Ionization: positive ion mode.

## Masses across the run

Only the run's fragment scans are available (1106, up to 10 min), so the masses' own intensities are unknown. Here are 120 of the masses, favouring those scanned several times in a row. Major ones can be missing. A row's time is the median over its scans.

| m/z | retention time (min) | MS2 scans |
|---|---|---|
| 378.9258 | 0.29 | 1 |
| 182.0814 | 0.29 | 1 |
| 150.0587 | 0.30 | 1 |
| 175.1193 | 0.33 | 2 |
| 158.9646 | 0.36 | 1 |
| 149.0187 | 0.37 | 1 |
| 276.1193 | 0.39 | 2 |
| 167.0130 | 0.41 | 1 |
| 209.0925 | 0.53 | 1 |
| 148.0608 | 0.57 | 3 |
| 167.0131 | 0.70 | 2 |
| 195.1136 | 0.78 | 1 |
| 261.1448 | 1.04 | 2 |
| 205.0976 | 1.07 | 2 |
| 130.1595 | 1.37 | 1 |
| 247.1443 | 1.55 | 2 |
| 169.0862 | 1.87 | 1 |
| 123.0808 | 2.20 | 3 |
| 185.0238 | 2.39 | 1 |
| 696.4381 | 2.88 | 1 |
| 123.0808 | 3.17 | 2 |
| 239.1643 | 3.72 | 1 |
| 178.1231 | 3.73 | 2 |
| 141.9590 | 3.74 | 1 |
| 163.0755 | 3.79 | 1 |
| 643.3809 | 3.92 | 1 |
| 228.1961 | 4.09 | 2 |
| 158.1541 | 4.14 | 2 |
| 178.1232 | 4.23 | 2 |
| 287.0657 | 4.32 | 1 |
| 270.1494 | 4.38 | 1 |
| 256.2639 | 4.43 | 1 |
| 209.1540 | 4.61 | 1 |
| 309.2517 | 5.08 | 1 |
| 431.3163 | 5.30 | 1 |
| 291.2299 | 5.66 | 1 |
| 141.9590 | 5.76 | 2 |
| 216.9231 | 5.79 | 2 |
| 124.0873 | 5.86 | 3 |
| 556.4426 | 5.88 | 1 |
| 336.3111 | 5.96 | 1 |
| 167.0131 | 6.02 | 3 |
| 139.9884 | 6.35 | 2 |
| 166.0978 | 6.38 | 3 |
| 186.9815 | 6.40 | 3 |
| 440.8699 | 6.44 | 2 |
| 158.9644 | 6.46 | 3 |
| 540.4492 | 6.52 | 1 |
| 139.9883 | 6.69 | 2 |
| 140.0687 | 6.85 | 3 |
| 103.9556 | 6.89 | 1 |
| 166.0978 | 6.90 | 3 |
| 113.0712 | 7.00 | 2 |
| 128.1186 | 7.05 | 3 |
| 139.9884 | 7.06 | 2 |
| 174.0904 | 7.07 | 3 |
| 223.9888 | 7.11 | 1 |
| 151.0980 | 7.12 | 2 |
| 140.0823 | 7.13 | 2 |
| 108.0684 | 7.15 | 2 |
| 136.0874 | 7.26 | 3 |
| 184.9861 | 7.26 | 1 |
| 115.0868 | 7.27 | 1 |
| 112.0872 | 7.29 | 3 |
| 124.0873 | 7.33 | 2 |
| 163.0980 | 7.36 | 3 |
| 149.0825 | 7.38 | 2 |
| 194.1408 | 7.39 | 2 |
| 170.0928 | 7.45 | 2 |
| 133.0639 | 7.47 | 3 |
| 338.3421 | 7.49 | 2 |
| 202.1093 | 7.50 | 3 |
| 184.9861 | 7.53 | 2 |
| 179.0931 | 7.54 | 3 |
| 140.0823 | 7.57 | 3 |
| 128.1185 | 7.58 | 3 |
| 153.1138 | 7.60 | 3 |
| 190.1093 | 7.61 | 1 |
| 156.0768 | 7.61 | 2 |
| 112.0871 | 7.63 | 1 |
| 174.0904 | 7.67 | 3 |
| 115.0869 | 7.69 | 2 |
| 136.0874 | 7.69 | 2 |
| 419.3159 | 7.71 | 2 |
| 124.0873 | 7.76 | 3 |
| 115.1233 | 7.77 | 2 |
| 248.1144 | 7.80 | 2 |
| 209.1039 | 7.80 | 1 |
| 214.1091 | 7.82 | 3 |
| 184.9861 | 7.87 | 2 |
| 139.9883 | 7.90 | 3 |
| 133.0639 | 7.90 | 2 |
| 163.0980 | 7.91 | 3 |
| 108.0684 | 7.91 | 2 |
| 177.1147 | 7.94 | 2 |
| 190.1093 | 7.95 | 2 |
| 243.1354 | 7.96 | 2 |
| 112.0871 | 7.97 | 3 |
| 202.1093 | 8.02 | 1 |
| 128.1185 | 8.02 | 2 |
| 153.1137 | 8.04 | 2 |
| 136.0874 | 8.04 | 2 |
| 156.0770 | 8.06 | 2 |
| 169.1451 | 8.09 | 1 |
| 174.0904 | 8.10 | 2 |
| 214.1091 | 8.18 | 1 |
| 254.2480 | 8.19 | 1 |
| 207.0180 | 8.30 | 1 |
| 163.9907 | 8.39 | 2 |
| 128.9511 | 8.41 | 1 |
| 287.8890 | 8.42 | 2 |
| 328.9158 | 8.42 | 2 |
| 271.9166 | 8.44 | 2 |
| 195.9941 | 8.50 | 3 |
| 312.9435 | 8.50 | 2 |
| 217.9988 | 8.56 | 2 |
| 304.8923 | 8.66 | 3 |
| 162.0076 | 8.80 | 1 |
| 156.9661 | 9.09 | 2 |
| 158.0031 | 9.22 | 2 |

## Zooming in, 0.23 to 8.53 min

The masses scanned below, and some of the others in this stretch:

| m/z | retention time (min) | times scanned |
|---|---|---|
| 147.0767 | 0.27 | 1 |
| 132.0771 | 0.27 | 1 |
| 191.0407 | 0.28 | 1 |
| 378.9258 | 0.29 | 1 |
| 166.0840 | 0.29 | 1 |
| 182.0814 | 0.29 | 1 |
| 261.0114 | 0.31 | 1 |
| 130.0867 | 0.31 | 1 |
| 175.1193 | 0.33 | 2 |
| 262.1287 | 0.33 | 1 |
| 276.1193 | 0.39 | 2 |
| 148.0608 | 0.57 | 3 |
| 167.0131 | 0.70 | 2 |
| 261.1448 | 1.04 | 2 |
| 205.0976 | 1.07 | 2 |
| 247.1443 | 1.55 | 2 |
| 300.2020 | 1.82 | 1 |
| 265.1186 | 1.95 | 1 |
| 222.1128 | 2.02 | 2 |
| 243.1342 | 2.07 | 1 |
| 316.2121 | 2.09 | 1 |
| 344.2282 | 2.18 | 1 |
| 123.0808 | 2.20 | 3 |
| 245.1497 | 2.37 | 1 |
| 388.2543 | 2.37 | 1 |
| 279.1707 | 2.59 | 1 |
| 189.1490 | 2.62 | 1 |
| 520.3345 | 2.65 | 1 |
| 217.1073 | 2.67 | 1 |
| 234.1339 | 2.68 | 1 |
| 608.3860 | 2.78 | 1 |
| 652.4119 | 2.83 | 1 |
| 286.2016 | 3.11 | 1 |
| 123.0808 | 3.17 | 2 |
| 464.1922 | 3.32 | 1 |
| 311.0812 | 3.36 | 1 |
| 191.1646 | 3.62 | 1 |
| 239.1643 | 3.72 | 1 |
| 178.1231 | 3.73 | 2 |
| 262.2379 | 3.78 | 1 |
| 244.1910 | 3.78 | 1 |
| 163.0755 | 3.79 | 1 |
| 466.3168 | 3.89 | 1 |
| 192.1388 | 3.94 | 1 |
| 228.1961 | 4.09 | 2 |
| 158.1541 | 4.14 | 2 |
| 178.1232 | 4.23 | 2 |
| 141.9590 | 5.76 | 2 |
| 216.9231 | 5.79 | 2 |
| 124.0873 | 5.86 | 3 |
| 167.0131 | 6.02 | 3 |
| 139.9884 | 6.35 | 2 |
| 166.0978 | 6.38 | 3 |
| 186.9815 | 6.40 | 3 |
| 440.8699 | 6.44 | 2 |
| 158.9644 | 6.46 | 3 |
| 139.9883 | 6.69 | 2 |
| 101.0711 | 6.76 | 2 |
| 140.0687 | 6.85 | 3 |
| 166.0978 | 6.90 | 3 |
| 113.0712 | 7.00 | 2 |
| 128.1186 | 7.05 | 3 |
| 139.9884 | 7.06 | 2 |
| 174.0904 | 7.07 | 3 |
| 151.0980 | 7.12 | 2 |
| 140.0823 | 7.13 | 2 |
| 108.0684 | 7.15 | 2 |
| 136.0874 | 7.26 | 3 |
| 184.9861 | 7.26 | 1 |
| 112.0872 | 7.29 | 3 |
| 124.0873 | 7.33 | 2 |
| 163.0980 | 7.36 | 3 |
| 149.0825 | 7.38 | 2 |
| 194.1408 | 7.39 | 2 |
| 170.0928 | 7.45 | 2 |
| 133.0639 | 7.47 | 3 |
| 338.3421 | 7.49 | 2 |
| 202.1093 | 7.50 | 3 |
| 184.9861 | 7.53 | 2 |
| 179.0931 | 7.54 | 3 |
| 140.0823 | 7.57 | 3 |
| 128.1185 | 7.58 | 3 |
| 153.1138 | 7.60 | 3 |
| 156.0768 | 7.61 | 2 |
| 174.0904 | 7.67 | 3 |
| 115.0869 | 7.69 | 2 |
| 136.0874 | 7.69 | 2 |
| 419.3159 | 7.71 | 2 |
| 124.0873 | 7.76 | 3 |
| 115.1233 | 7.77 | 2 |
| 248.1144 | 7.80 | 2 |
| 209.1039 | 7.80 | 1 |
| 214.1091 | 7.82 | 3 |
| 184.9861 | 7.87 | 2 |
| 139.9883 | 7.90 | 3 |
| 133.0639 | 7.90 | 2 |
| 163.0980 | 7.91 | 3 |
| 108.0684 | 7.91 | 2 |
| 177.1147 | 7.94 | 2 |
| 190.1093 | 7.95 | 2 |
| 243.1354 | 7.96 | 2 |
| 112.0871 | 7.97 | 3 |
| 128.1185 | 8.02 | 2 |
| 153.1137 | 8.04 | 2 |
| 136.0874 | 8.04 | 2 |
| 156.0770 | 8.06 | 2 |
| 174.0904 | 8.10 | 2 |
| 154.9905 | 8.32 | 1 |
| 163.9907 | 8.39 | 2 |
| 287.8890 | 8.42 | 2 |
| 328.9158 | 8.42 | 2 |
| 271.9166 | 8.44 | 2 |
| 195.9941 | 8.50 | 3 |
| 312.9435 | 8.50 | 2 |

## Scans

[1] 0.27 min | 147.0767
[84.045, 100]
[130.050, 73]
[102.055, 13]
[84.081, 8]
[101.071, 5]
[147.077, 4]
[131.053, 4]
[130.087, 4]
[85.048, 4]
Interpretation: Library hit: Glutamine; C5H10N2O3; [M+H]+; NC(=O)CCC(N)C(=O)O. Compound class: Organic acids and derivatives > Carboxylic acids and derivatives.
Peak assignments:
  m/z 84.045 C4H6NO+ (loss of CH5NO2)
  m/z 101.071 C4H9N2O+ (loss of CH2O2)
  m/z 102.055 C4H8NO2+ (loss of CH3NO)
  m/z 130.050 C5H8NO3+ (loss of NH3)
  m/z 147.077 C5H11N2O3+ (precursor)

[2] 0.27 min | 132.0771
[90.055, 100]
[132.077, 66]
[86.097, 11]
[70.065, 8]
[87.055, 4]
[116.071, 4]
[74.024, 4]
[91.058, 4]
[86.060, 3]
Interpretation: Likely Creatine, CN(CC(=O)O)C(=N)N (C4H9N3O2, [M+H]+). Confidence 0.89. Class: Carboxylic acids and derivatives.
Peak assignments:
  m/z 87.055 C3H7N2O+ (loss of CH3NO)
  m/z 90.055 C3H8NO2+ (loss of CH2N2)
  m/z 132.077 C4H10N3O2+ (precursor)
Structure candidates for C4H9N3O2 [M+H]+, most likely first:
  Creatine, CN(CC(=O)O)C(=N)N: 0.89
  something else: 0.11

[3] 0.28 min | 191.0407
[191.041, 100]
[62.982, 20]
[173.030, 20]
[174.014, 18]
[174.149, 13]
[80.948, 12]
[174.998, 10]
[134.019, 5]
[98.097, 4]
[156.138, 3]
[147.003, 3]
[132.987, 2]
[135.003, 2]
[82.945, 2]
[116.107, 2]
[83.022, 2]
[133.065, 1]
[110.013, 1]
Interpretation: Comes out with scan 1, and together they fit one molecule, C5H10N2O3, as [M+H]+ there and [M+2Na-H]+ here. Going by this scan only: Neutral losses: NH3 to 174.014, H2O to 173.030.

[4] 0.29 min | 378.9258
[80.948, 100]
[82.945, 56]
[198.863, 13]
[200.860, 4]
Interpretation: Reads as inorganic or metal-containing ion. Confidence 0.80.

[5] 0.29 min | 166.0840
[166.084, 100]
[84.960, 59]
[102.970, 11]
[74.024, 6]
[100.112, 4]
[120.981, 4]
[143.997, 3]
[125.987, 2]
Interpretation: Ion formula C7H13NNaO2+; adduct and structure open. This ion alone may not settle the call.

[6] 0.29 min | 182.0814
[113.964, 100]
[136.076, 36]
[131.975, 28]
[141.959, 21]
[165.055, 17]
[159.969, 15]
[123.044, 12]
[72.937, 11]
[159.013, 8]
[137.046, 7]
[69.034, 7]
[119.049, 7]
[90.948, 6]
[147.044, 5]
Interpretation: Ion formula C9H12NO3+; adduct and structure open. Some main peaks are unassigned, so the spectrum may be mixed.

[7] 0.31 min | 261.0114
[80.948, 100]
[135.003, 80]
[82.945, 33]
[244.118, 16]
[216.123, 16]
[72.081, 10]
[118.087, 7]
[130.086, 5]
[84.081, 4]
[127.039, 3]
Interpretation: Neutral losses: C6H12O6 to 80.948.

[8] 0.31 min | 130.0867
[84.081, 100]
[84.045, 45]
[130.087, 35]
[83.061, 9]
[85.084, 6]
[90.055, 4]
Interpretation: [M+H]+ of C6H11NO2; best candidate, uncertain: Pipecolic acid, O=C(O)C1CCCCN1. Confidence 0.69. Class: Carboxylic acids and derivatives.
Peak assignments:
  m/z 84.045 C4H6NO+ (loss of C2H6O)
  m/z 84.081 C5H10N+ (loss of CH2O2)
  m/z 130.087 C6H12NO2+ (precursor)
Structure candidates for C6H11NO2 [M+H]+, most likely first:
  Pipecolic acid, O=C(O)C1CCCCN1: 0.69
  something else: 0.31

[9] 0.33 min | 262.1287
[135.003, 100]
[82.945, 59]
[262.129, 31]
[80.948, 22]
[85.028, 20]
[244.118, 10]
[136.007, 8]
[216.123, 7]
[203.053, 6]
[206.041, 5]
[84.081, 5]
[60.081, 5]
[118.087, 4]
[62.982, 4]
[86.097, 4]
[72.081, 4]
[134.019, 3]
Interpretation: Ion formula C11H20NO6+; adduct and structure open. A better scan would help confirm this. Some main peaks are unassigned, so the spectrum may be mixed.

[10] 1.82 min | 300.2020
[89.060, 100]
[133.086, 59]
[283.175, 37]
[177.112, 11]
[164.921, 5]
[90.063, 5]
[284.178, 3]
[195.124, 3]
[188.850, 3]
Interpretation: Hexaethylene glycol, OCCOCCOCCOCCOCCOCCO; C12H26O7, [M+NH4]+. No standard was run. Confidence 0.93.
Peak assignments:
  m/z 89.060 C4H9O2+ (piece *CCOCCO)
  m/z 133.086 C6H13O3+ (piece *CCOCCOCCO)
  m/z 283.175 C12H27O7+ (loss of NH3)
Structure candidates for C12H26O7 [M+NH4]+, most likely first:
  Hexaethylene glycol, OCCOCCOCCOCCOCCOCCO: 0.93
  something else: 0.07

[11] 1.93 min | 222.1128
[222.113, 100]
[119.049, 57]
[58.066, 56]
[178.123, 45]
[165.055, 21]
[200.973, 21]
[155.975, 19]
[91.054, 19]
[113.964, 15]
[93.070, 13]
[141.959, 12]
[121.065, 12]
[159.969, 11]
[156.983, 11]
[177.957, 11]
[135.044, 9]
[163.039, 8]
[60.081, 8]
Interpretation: Ion formula C12H16NO3+; adduct and structure open. Confidence 1.00.
Peak assignments:
  m/z 58.066 C3H8N+
  m/z 60.081 C3H10N+
  m/z 91.054 C7H7+
  m/z 93.070 C7H9+
  m/z 119.049 C8H7O+
  m/z 121.065 C8H9O+
  m/z 135.044 C8H7O2+ (loss of C4H9NO)
  m/z 163.039 C9H7O3+ (loss of C3H9N)
  m/z 165.055 C9H9O3+ (loss of C3H7N)
  m/z 178.123 C11H16NO+ (loss of CO2)
  m/z 222.113 C12H16NO3+ (precursor)

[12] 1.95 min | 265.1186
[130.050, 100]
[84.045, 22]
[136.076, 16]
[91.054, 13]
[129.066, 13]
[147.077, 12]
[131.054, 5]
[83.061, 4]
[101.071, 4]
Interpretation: [M+H]+, C13H16N2O4, NC(=O)CCC(NC(=O)Cc1ccccc1)C(=O)O, Phenylacetylglutamine [level 2].
Peak assignments:
  m/z 83.061 C4H7N2+
  m/z 84.045 C4H6NO+
  m/z 91.054 C7H7+ benzyl/tropylium
  m/z 101.071 C4H9N2O+
  m/z 129.066 C5H9N2O2+
  m/z 130.050 C5H8NO3+ (piece *C(CCC(N)=O)C(=O)O)
  m/z 136.076 C8H10NO+ (piece *NC(=O)Cc1ccccc1)
  m/z 147.077 C5H11N2O3+ (piece *NC(CCC(N)=O)C(=O)O)

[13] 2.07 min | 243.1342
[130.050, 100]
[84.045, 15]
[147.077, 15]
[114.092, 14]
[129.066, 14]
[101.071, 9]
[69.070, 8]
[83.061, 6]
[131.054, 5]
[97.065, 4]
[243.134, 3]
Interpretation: Likely formula C11H18N2O4 ([M+H]+, ion C11H19N2O4+). Confidence 0.74. Class: Carboxylic acids and derivatives.
Peak assignments:
  m/z 69.070 C5H9+
  m/z 83.061 C4H7N2+
  m/z 84.045 C4H6NO+
  m/z 101.071 C4H9N2O+
  m/z 114.092 C6H12NO+
  m/z 129.066 C5H9N2O2+
  m/z 130.050 C5H8NO3+
  m/z 147.077 C5H11N2O3+ (loss of C6H8O)
  m/z 243.134 C11H19N2O4+ (precursor)

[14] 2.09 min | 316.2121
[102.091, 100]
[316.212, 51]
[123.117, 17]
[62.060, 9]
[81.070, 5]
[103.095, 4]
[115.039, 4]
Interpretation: Likely formula C16H29NO5 ([M+H]+, ion C16H30NO5+). Confidence 0.90. Class: Fatty Acyls.
Peak assignments:
  m/z 62.060 C2H8NO+
  m/z 81.070 C6H9+
  m/z 102.091 C5H12NO+
  m/z 123.117 C9H15+
  m/z 316.212 C16H30NO5+ (precursor)
Structure candidates for C16H29NO5 [M+H]+, most likely first:
  COC(=O)CCC(=O)OCCN1C(C)(C)CC(O)CC1(C)C: 0.11
  CC1(C)CC(OC(=O)CCCC(=O)O)CC(C)(C)N1CCO (in silico): 0.03
  COC(=O)CCC(=O)OC1CC(C)(C)N(CCO)C(C)(C)C1 (in silico): 0.03
  something else: 0.83

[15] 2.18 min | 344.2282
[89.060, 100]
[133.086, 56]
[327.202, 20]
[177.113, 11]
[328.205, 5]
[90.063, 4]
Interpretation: heptaethylene glycol, OCCOCCOCCOCCOCCOCCOCCO; C14H30O8, [M+NH4]+. No standard was run. Confidence 0.96.
Peak assignments:
  m/z 89.060 C4H9O2+ (piece *CCOCCO)
  m/z 133.086 C6H13O3+ (piece *CCOCCOCCO)
  m/z 177.113 C8H17O4+ (piece *CCOCCOCCOCCO)
  m/z 327.202 C14H31O8+ (loss of NH3)
Structure candidates for C14H30O8 [M+NH4]+, most likely first:
  heptaethylene glycol, OCCOCCOCCOCCOCCOCCOCCO: 0.96
  something else: 0.04

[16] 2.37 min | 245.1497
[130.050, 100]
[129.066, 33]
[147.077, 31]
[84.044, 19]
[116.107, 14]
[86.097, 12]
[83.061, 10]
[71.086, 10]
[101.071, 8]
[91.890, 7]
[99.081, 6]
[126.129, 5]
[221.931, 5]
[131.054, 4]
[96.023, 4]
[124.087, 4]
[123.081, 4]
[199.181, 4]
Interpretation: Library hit: O=C(CCCCC)NC(CCC(N)=O)C(=O)O; C11H20N2O4; [M+H]+.
Peak assignments:
  m/z 71.086 C5H11+ (piece *CCCCC)
  m/z 83.061 C4H7N2+
  m/z 84.044 C4H6NO+
  m/z 99.081 C6H11O+ (piece *C(=O)CCCCC)
  m/z 101.071 C4H9N2O+
  m/z 116.107 C6H14NO+ (piece *NC(=O)CCCCC)
  m/z 129.066 C5H9N2O2+
  m/z 130.050 C5H8NO3+ (piece *C(CCC(N)=O)C(=O)O)
  m/z 147.077 C5H11N2O3+ (piece *NC(CCC(N)=O)C(=O)O)

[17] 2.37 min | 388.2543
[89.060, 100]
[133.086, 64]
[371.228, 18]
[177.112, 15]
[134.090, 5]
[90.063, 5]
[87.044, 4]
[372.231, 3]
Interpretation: Octaethylene glycol, OCCOCCOCCOCCOCCOCCOCCOCCO; C16H34O9, [M+NH4]+. No standard was run. Confidence 0.90. Class: Organooxygen compounds.
Peak assignments:
  m/z 89.060 C4H9O2+ (piece *CCOCCO)
  m/z 133.086 C6H13O3+ (piece *CCOCCOCCO)
  m/z 177.112 C8H17O4+ (piece *CCOCCOCCOCCO)
  m/z 371.228 C16H35O9+ (loss of NH3)
Structure candidates for C16H34O9 [M+NH4]+, most likely first:
  Octaethylene glycol, OCCOCCOCCOCCOCCOCCOCCOCCO: 0.90
  something else: 0.10

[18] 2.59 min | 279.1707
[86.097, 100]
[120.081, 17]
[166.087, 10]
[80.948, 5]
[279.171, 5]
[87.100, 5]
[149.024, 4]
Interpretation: Likely formula C15H22N2O3 ([M+H]+, ion C15H23N2O3+). Confidence 1.00. Class: Carboxylic acids and derivatives.
Peak assignments:
  m/z 86.097 C5H12N+
  m/z 120.081 C8H10N+
  m/z 149.024 C8H5O3+
  m/z 166.087 C9H12NO2+
  m/z 279.171 C15H23N2O3+ (precursor)
Structure candidates for C15H22N2O3 [M+H]+, most likely first:
  H-Leu-Phe-OH, CC(C)CC(N)C(=O)NC(Cc1ccccc1)C(=O)O: 0.21
  H-Ile-Phe, CCC(C)C(N)C(=O)NC(Cc1ccccc1)C(=O)O: 0.12
  something else: 0.67

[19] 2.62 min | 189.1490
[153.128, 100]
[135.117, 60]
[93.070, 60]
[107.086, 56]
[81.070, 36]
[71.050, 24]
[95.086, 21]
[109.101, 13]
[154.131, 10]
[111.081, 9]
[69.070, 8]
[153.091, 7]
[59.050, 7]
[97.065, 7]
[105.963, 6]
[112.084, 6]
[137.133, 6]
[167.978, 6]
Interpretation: Likely formula C10H20O3 ([M+H]+, ion C10H21O3+). Confidence 0.98.
Peak assignments:
  m/z 59.050 C3H7O+
  m/z 69.070 C5H9+
  m/z 71.050 C4H7O+
  m/z 81.070 C6H9+
  m/z 93.070 C7H9+
  m/z 95.086 C7H11+
  m/z 97.065 C6H9O+
  m/z 107.086 C8H11+
  m/z 109.101 C8H13+
  m/z 111.081 C7H11O+
  m/z 135.117 C10H15+ (loss of 3 H2O)
  m/z 153.128 C10H17O+ (loss of 2 H2O)
Structure candidates for C10H20O3 [M+H]+, most likely first:
  p-Menthane-1,2,8-triol, CC(C)(O)C1CCC(C)(O)C(O)C1: 0.04
  2,6-Dimethyl-7-octene-2,3,6-triol, C=CC(C)(O)CCC(O)C(C)(C)O: 0.04
  p-menthane-2,8,9-triol, CC1CCC(C(C)(O)CO)CC1O: 0.03
  something else: 0.89

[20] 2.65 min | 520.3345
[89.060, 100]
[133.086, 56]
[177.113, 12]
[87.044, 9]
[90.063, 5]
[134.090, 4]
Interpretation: C22H46O12, seen as [M+NH4]+. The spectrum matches undecaethylene glycol, OCCOCCOCCOCCOCCOCCOCCOCCOCCOCCOCCO (MSI level 2). Stereochemistry is not determined. Compound class: Organic oxygen compounds / Organooxygen compounds.
Peak assignments:
  m/z 87.044 C4H7O2+
  m/z 89.060 C4H9O2+ (piece *CCOCCO)
  m/z 133.086 C6H13O3+ (piece *CCOCCOCCO)
  m/z 177.113 C8H17O4+ (piece *CCOCCOCCOCCO)

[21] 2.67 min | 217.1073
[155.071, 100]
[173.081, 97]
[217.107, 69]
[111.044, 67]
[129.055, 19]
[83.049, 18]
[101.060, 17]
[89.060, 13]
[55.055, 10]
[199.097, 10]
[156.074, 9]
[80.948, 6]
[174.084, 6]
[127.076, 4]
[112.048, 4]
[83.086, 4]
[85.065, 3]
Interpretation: Ion formula C10H17O5+; adduct and structure open. Confidence 0.99.
Peak assignments:
  m/z 55.055 C4H7+
  m/z 83.049 C5H7O+
  m/z 89.060 C4H9O2+
  m/z 101.060 C5H9O2+
  m/z 111.044 C6H7O2+
  m/z 127.076 C7H11O2+ (loss of C3H6O3)
  m/z 129.055 C6H9O3+ (loss of C4H8O2)
  m/z 155.071 C8H11O3+ (loss of C2H6O2)
  m/z 173.081 C8H13O4+ (loss of C2H4O)
  m/z 199.097 C10H15O4+ (loss of H2O)
  m/z 217.107 C10H17O5+ (precursor)

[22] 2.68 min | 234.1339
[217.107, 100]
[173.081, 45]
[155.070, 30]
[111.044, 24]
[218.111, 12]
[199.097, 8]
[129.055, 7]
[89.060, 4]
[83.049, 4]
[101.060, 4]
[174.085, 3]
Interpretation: Ion formula C10H20NO5+; adduct and structure open. Confidence 1.00.
Peak assignments:
  m/z 83.049 C5H7O+
  m/z 89.060 C4H9O2+
  m/z 111.044 C6H7O2+
  m/z 129.055 C6H9O3+
  m/z 155.070 C8H11O3+
  m/z 173.081 C8H13O4+ (loss of C2H7NO)
  m/z 199.097 C10H15O4+ (loss of H2O + NH3)
  m/z 217.107 C10H17O5+ (loss of NH3)

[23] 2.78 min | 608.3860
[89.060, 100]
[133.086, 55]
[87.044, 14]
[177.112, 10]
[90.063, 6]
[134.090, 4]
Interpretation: Formula C26H54O14, ion [M+NH4]+. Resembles HO-PEG13-OH (OCCOCCOCCOCCOCCOCCOCCOCCOCCOCCOCCOCCOCCO) but not peak for peak; possibly an isomer.
Peak assignments:
  m/z 87.044 C4H7O2+
  m/z 89.060 C4H9O2+
  m/z 133.086 C6H13O3+
  m/z 177.112 C8H17O4+

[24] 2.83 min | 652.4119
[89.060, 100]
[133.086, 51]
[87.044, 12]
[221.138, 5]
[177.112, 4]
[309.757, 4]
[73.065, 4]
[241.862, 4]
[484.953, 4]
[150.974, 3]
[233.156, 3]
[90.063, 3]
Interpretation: C28H58O15, [M+NH4]+: HO-PEG14-OH or an isomer (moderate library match). OCCOCCOCCOCCOCCOCCOCCOCCOCCOCCOCCOCCOCCOCCO.
Peak assignments:
  m/z 73.065 C4H9O+
  m/z 87.044 C4H7O2+
  m/z 89.060 C4H9O2+
  m/z 133.086 C6H13O3+
  m/z 177.112 C8H17O4+
  m/z 221.138 C10H21O5+

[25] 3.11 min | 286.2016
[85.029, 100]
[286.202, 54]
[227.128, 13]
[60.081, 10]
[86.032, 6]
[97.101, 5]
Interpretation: Ion formula C15H28NO4+; adduct and structure open. Confidence 1.00. Class: Fatty Acyls.
Peak assignments:
  m/z 60.081 C3H10N+
  m/z 85.029 C4H5O2+
  m/z 97.101 C7H13+
  m/z 227.128 C12H19O4+ (loss of C3H9N)
  m/z 286.202 C15H28NO4+ (precursor)

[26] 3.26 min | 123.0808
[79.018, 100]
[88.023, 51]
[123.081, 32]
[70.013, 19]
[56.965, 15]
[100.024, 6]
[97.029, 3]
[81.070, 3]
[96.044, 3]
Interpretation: Ion formula C8H11O+; adduct and structure open. May be an in-source fragment. Confidence 1.00.
Peak assignments:
  m/z 79.018 C5H3O+ (loss of C3H8)
  m/z 123.081 C8H11O+ (precursor)

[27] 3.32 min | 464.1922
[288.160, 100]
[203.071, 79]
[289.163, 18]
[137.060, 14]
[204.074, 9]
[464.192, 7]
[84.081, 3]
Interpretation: Likely formula C23H29NO9 ([M+H]+, ion C23H30NO9+). Confidence 0.97. Class: Organooxygen compounds.
Peak assignments:
  m/z 137.060 C8H9O2+
  m/z 203.071 C12H11O3+
  m/z 288.160 C17H22NO3+
  m/z 464.192 C23H30NO9+ (precursor)
Structure candidates for C23H29NO9 [M+H]+, most likely first:
  COc1cc(C=CC=CC(=O)N2CCCCC2)ccc1OC1OC(C(=O)O)C(O)C(O)C1O (in silico): 0.21
  COc1ccc(C=CC=CC(=O)N2CCCCC2)cc1OC1OC(C(=O)O)C(O)C(O)C1O (in silico): 0.03
  something else: 0.76

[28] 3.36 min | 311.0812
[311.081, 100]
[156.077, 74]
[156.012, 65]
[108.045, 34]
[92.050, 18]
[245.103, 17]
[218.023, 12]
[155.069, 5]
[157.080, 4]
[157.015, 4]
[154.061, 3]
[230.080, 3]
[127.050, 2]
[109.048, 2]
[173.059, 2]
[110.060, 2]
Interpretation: [M+H]+, C12H14N4O4S, COc1cc(NS(=O)(=O)c2ccc(N)cc2)nc(OC)n1, Sulfadimethoxine [level 2] The isomer Sulfadoxine (COc1ncnc(NS(=O)(=O)c2ccc(N)cc2)c1OC) fits about as well. Belongs to Benzenoids / Benzene and substituted derivatives.
Peak assignments:
  m/z 92.050 C6H6N+
  m/z 108.045 C6H6NO+
  m/z 110.060 C6H8NO+
  m/z 127.050 C5H7N2O2+
  m/z 154.061 C6H8N3O2+
  m/z 156.012 C6H6NO2S+
  m/z 156.077 C6H10N3O2+
  m/z 218.023 C6H8N3O4S+ (loss of C6H7N)
  m/z 245.103 C12H13N4O2+ (loss of H2O2S)
  m/z 311.081 C12H15N4O4S+ (precursor)

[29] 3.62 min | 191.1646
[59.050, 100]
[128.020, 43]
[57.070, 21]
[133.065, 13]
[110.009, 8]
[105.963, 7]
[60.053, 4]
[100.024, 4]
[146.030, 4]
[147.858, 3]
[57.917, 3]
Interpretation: Likely formula C10H22O3 ([M+H]+, ion C10H23O3+). Confidence 0.92. Class: Organooxygen compounds.
Peak assignments:
  m/z 57.070 C4H9+
  m/z 59.050 C3H7O+
Structure candidates for C10H22O3 [M+H]+, most likely first:
  1-(1-butoxypropan-2-yloxy)propan-2-ol, CCCCOCC(C)OCC(C)O: 0.27
  2-(2-butoxypropoxy)propan-1-ol, CCCCOC(C)COC(C)CO: 0.05
  3-(3-butoxypropoxy)propan-1-ol, CCCCOCCCOCCCO (in silico): 0.03
  1-(2-butoxypropoxy)propan-2-ol, CCCCOC(C)COCC(C)O: 0.03
  something else: 0.62

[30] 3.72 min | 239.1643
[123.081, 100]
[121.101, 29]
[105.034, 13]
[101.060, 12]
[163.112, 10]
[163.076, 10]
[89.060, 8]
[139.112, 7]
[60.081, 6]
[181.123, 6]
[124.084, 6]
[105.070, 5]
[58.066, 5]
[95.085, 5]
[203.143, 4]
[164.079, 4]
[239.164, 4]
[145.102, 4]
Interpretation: Likely formula C14H22O3 ([M+H]+, ion C14H23O3+). Confidence 0.90.
Peak assignments:
  m/z 95.085 C7H11+
  m/z 101.060 C5H9O2+
  m/z 105.034 C7H5O+
  m/z 105.070 C8H9+
  m/z 121.101 C9H13+
  m/z 123.081 C8H11O+
  m/z 139.112 C9H15O+
  m/z 163.112 C11H15O+ (loss of C3H8O2)
  m/z 181.123 C11H17O2+ (loss of C3H6O)
  m/z 203.143 C14H19O+ (loss of 2 H2O)
  m/z 239.164 C14H23O3+ (precursor)
Structure candidates for C14H22O3 [M+H]+, most likely first:
  2-[(3S,4R)-4-methyl-2-oxo-3-(3-oxobutyl)cyclohexyl]propanal, CC(=O)CCC1C(=O)C(C(C)C=O)CCC1C: 0.11
  CC(=O)CC=C=C1C(C)(C)CC(O)CC1(C)O: 0.03
  something else: 0.86

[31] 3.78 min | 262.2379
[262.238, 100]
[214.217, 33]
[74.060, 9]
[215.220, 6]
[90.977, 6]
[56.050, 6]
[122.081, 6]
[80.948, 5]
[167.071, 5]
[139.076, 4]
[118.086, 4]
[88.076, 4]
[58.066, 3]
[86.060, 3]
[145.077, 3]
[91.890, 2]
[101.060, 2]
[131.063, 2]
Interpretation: Ion formula C14H32NO3+; adduct and structure open. Confidence 0.94. Class: Organonitrogen compounds.
Peak assignments:
  m/z 56.050 C3H6N+
  m/z 58.066 C3H8N+
  m/z 74.060 C3H8NO+
  m/z 86.060 C4H8NO+
  m/z 88.076 C4H10NO+
  m/z 101.060 C5H9O2+
  m/z 118.086 C5H12NO2+
  m/z 122.081 C4H12NO3+
  m/z 214.217 C13H28NO+ (loss of CH4O2)
  m/z 262.238 C14H32NO3+ (precursor)
Structure candidates for C14H32NO3 [M]+, most likely first:
  CCCCCCCCCC[N+](O)(CCO)CCO (in silico): 0.15
  something else: 0.85

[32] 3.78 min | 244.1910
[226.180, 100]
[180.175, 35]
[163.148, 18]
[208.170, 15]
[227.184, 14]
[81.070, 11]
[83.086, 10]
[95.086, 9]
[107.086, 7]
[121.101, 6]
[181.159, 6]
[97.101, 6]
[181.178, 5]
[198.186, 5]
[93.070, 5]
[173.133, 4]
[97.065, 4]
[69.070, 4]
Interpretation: Likely formula C13H25NO3 ([M+H]+, ion C13H26NO3+). Confidence 0.98. Class: Fatty Acyls.
Peak assignments:
  m/z 81.070 C6H9+
  m/z 83.086 C6H11+
  m/z 93.070 C7H9+
  m/z 95.086 C7H11+
  m/z 97.065 C6H9O+
  m/z 97.101 C7H13+
  m/z 107.086 C8H11+
  m/z 121.101 C9H13+
  m/z 163.148 C12H19+
  m/z 173.133 C13H17+
  m/z 180.175 C12H22N+ (loss of CH2O2 + H2O)
  m/z 181.159 C12H21O+ (loss of CH5NO2)
  m/z 198.186 C12H24NO+ (loss of CH2O2)
  m/z 208.170 C13H22NO+ (loss of 2 H2O)
  m/z 226.180 C13H24NO2+ (loss of H2O)
Structure candidates for C13H25NO3 [M+H]+, most likely first:
  13-amino-13-oxotridecanoic acid, NC(=O)CCCCCCCCCCCC(=O)O (in silico): 0.21
  something else: 0.79

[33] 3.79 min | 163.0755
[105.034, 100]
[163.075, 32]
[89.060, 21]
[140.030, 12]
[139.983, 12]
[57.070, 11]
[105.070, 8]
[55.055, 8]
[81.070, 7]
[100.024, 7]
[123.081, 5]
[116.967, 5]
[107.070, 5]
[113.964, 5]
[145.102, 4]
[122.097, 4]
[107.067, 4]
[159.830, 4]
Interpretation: Ion formula C10H11O2+; adduct and structure open. Confidence 0.98.
Peak assignments:
  m/z 55.055 C4H7+
  m/z 81.070 C6H9+ (loss of C4H2O2)
  m/z 105.034 C7H5O+ (loss of C3H6O)
  m/z 105.070 C8H9+ (loss of C2H2O2)
  m/z 163.075 C10H11O2+ (precursor)

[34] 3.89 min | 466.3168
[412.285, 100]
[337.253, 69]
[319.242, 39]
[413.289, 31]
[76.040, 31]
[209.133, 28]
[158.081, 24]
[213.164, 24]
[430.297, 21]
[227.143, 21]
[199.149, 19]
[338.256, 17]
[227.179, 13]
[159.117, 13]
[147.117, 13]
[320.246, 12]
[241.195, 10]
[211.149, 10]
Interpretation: glycocholic acid, C26H43NO6, [M+H]+, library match (level 2). SMILES CC(CCC(O)=NCC(=O)O)C1CCC2C3C(O)CC4CC(O)CCC4(C)C3CC(O)C12C Regioisomers cannot be ruled out by MS2.
Peak assignments:
  m/z 76.040 C2H6NO2+
  m/z 147.117 C11H15+
  m/z 158.081 C7H12NO3+ (piece *C(C)CCC(O)=NCC(=O)O)
  m/z 159.117 C12H15+
  m/z 199.149 C15H19+
  m/z 209.133 C16H17+
  m/z 211.149 C16H19+
  m/z 213.164 C16H21+
  m/z 227.143 C16H19O+
  m/z 227.179 C17H23+
  m/z 241.195 C18H25+
  m/z 319.242 C24H31+
  m/z 337.253 C24H33O+
  m/z 412.285 C26H38NO3+ (loss of 3 H2O)
  m/z 430.297 C26H40NO4+ (loss of 2 H2O)

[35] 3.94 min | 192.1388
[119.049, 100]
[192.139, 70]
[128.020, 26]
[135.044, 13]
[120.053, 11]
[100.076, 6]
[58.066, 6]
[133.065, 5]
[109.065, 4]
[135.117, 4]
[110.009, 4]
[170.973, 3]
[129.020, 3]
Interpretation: Ion formula C12H18NO+; adduct and structure open. Confidence 1.00. Class: Benzene and substituted derivatives.
Peak assignments:
  m/z 58.066 C3H8N+
  m/z 100.076 C5H10NO+ (loss of C7H8)
  m/z 109.065 C7H9O+ (loss of C5H9N)
  m/z 119.049 C8H7O+ (loss of C4H11N)
  m/z 133.065 C9H9O+ (loss of C3H9N)
  m/z 135.117 C10H15+ (loss of C2H3NO)
  m/z 192.139 C12H18NO+ (precursor)

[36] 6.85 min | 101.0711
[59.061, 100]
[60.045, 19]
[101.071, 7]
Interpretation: Likely formula C4H8N2O ([M+H]+, ion C4H9N2O+). Confidence 0.90.
Peak assignments:
  m/z 59.061 C2H7N2+ (loss of C2H2O)
  m/z 60.045 C2H6NO+ (loss of C2H3N)
  m/z 101.071 C4H9N2O+ (precursor)
Structure candidates for C4H8N2O [M+H]+, most likely first:
  N-(aziridin-1-yl)acetamide, CC(=O)NN1CC1: 0.05
  N-(1-hydroxyethenyl)-N'-methylmethanimidamide, C=C(O)NC=NC: 0.04
  1-(2-methyldiaziridin-1-yl)ethanone, CC(=O)N1CN1C: 0.03
  something else: 0.88

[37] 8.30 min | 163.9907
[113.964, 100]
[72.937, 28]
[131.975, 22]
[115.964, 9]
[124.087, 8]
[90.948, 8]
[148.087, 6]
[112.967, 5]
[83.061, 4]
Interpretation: Reads as inorganic or metal-containing ion. Confidence 0.80.

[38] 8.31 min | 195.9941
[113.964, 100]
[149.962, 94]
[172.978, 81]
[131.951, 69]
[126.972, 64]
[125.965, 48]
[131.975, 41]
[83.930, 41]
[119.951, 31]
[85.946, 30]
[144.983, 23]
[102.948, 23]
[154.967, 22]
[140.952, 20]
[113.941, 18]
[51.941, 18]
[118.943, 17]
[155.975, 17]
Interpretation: Reads as inorganic or metal-containing ion. Confidence 0.80.

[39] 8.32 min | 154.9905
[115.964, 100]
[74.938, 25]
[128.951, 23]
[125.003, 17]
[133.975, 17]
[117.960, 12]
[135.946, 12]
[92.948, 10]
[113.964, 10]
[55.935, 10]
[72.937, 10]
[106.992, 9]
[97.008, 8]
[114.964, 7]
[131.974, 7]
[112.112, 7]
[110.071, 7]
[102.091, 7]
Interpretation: Reads as inorganic or metal-containing ion. Confidence 0.80.

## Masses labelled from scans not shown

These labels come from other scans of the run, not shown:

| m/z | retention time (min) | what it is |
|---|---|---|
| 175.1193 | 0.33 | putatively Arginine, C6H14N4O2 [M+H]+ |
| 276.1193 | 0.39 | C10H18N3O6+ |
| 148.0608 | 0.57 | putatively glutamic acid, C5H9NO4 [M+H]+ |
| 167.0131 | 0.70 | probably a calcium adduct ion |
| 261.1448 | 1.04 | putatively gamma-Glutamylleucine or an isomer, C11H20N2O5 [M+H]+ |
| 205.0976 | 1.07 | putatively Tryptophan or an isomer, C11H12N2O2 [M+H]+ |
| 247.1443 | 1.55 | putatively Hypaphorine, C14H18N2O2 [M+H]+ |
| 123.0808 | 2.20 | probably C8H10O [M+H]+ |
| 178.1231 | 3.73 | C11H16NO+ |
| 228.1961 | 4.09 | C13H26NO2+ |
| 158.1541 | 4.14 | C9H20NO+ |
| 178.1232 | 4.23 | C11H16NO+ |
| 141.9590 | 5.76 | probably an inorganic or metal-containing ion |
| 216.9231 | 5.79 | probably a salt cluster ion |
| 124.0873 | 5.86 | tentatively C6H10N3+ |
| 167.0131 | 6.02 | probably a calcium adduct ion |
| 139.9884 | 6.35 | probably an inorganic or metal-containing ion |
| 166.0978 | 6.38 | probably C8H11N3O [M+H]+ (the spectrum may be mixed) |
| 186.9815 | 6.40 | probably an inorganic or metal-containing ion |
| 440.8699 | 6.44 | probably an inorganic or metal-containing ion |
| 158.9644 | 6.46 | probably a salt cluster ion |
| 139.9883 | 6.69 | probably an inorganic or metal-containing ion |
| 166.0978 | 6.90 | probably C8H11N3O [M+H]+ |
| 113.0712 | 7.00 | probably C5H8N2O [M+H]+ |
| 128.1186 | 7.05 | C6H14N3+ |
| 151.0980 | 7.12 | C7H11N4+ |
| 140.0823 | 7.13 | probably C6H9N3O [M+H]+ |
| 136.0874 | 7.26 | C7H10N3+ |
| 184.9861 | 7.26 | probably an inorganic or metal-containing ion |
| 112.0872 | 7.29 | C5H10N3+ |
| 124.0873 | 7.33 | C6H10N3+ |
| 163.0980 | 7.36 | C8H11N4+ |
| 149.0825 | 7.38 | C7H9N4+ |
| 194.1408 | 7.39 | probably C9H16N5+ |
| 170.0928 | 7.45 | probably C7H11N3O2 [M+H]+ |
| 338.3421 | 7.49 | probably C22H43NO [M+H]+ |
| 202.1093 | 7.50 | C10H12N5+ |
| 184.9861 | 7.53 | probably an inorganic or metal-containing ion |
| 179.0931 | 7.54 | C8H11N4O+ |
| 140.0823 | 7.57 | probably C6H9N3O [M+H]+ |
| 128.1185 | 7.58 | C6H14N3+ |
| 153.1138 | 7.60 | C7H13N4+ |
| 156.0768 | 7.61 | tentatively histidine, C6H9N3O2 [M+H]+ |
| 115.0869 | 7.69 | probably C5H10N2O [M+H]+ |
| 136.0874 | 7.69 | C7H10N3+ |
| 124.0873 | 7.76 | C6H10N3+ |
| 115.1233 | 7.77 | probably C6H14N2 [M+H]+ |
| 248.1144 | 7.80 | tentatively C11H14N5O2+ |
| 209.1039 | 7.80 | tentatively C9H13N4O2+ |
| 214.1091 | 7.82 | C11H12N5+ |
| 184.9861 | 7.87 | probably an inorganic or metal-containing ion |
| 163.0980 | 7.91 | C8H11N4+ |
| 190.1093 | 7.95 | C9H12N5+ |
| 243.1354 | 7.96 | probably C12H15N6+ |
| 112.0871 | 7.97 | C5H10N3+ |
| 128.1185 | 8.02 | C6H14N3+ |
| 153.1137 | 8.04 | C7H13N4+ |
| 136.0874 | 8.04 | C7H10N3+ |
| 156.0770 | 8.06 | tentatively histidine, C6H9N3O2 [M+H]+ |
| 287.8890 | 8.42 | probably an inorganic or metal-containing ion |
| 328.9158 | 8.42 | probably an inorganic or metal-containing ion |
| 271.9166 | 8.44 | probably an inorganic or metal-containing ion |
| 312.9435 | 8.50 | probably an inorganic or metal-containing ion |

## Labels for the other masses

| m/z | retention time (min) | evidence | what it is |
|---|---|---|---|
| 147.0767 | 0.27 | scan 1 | putatively Glutamine, C5H10N2O3 [M+H]+ |
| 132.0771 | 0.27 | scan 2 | likely Creatine, C4H9N3O2 [M+H]+ |
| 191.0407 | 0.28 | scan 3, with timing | probably [M+2Na-H]+ of the molecule that gives 147.0767 (putatively Glutamine) |
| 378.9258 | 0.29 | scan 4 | probably an inorganic or metal-containing ion |
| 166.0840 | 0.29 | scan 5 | probably C7H13NNaO2+ |
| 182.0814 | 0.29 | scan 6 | probably C9H12NO3+ (the spectrum may be mixed) |
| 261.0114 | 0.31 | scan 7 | unknown |
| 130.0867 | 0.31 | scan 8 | tentatively Pipecolic acid, C6H11NO2 [M+H]+ |
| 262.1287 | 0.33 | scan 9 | probably C11H20NO6+ (the spectrum may be mixed) |
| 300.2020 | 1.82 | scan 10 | Hexaethylene glycol, C12H26O7 [M+NH4]+, usually a lab contaminant |
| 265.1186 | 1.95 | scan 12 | putatively Phenylacetylglutamine, C13H16N2O4 [M+H]+ |
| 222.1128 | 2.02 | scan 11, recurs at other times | C12H16NO3+ (perhaps background, or a peak's tail) |
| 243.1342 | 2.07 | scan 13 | probably C11H18N2O4 [M+H]+ |
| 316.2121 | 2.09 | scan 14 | probably C16H29NO5 [M+H]+ |
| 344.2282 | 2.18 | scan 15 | heptaethylene glycol, C14H30O8 [M+NH4]+, usually a lab contaminant |
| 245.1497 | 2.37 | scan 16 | putatively CCCCCC(=O)NC(CCC(N)=O)C(=O)O, C11H20N2O4 [M+H]+ |
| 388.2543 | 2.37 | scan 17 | Octaethylene glycol, C16H34O9 [M+NH4]+, usually a lab contaminant |
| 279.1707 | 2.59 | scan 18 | probably C15H22N2O3 [M+H]+ |
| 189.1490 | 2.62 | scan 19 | probably C10H20O3 [M+H]+ |
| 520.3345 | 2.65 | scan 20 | putatively undecaethylene glycol, C22H46O12 [M+NH4]+, usually a lab contaminant |
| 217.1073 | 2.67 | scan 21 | C10H17O5+ |
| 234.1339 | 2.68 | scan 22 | C10H20NO5+ |
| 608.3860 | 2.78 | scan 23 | tentatively HO-PEG13-OH or an isomer, C26H54O14 [M+NH4]+, usually a lab contaminant |
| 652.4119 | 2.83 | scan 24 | tentatively HO-PEG14-OH or an isomer, C28H58O15 [M+NH4]+, usually a lab contaminant |
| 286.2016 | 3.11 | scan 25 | C15H28NO4+ |
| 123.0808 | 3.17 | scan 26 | C8H11O+ |
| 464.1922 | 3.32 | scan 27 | probably C23H29NO9 [M+H]+ |
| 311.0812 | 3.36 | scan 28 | putatively Sulfadimethoxine or an isomer, C12H14N4O4S [M+H]+, often an added standard |
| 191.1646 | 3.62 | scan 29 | probably C10H22O3 [M+H]+ |
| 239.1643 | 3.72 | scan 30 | probably C14H22O3 [M+H]+ |
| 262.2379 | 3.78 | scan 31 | C14H32NO3+ |
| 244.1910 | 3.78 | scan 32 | probably C13H25NO3 [M+H]+ |
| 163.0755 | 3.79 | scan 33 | C10H11O2+ |
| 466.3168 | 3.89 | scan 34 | putatively glycocholic acid, C26H43NO6 [M+H]+ |
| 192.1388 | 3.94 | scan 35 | C12H18NO+ |
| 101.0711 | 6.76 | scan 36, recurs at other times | probably C4H8N2O [M+H]+ (perhaps background, or a peak's tail) |
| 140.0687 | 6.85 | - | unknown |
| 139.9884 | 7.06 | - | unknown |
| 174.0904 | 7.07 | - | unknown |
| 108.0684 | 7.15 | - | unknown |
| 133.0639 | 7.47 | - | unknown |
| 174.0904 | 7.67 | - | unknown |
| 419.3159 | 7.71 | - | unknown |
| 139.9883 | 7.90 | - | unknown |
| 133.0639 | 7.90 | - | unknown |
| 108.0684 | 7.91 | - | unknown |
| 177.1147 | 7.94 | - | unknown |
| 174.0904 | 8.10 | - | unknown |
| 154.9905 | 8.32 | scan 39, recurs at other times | probably an inorganic or metal-containing ion (perhaps background, or a peak's tail) |
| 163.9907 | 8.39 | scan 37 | probably an inorganic or metal-containing ion |
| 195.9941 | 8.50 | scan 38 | probably an inorganic or metal-containing ion |

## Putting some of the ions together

- At 0.27 min, 2 masses probably come from one molecule, putatively Glutamine (C5H10N2O3): 147.0767 [M+H]+ and 191.0407 [M+2Na-H]+.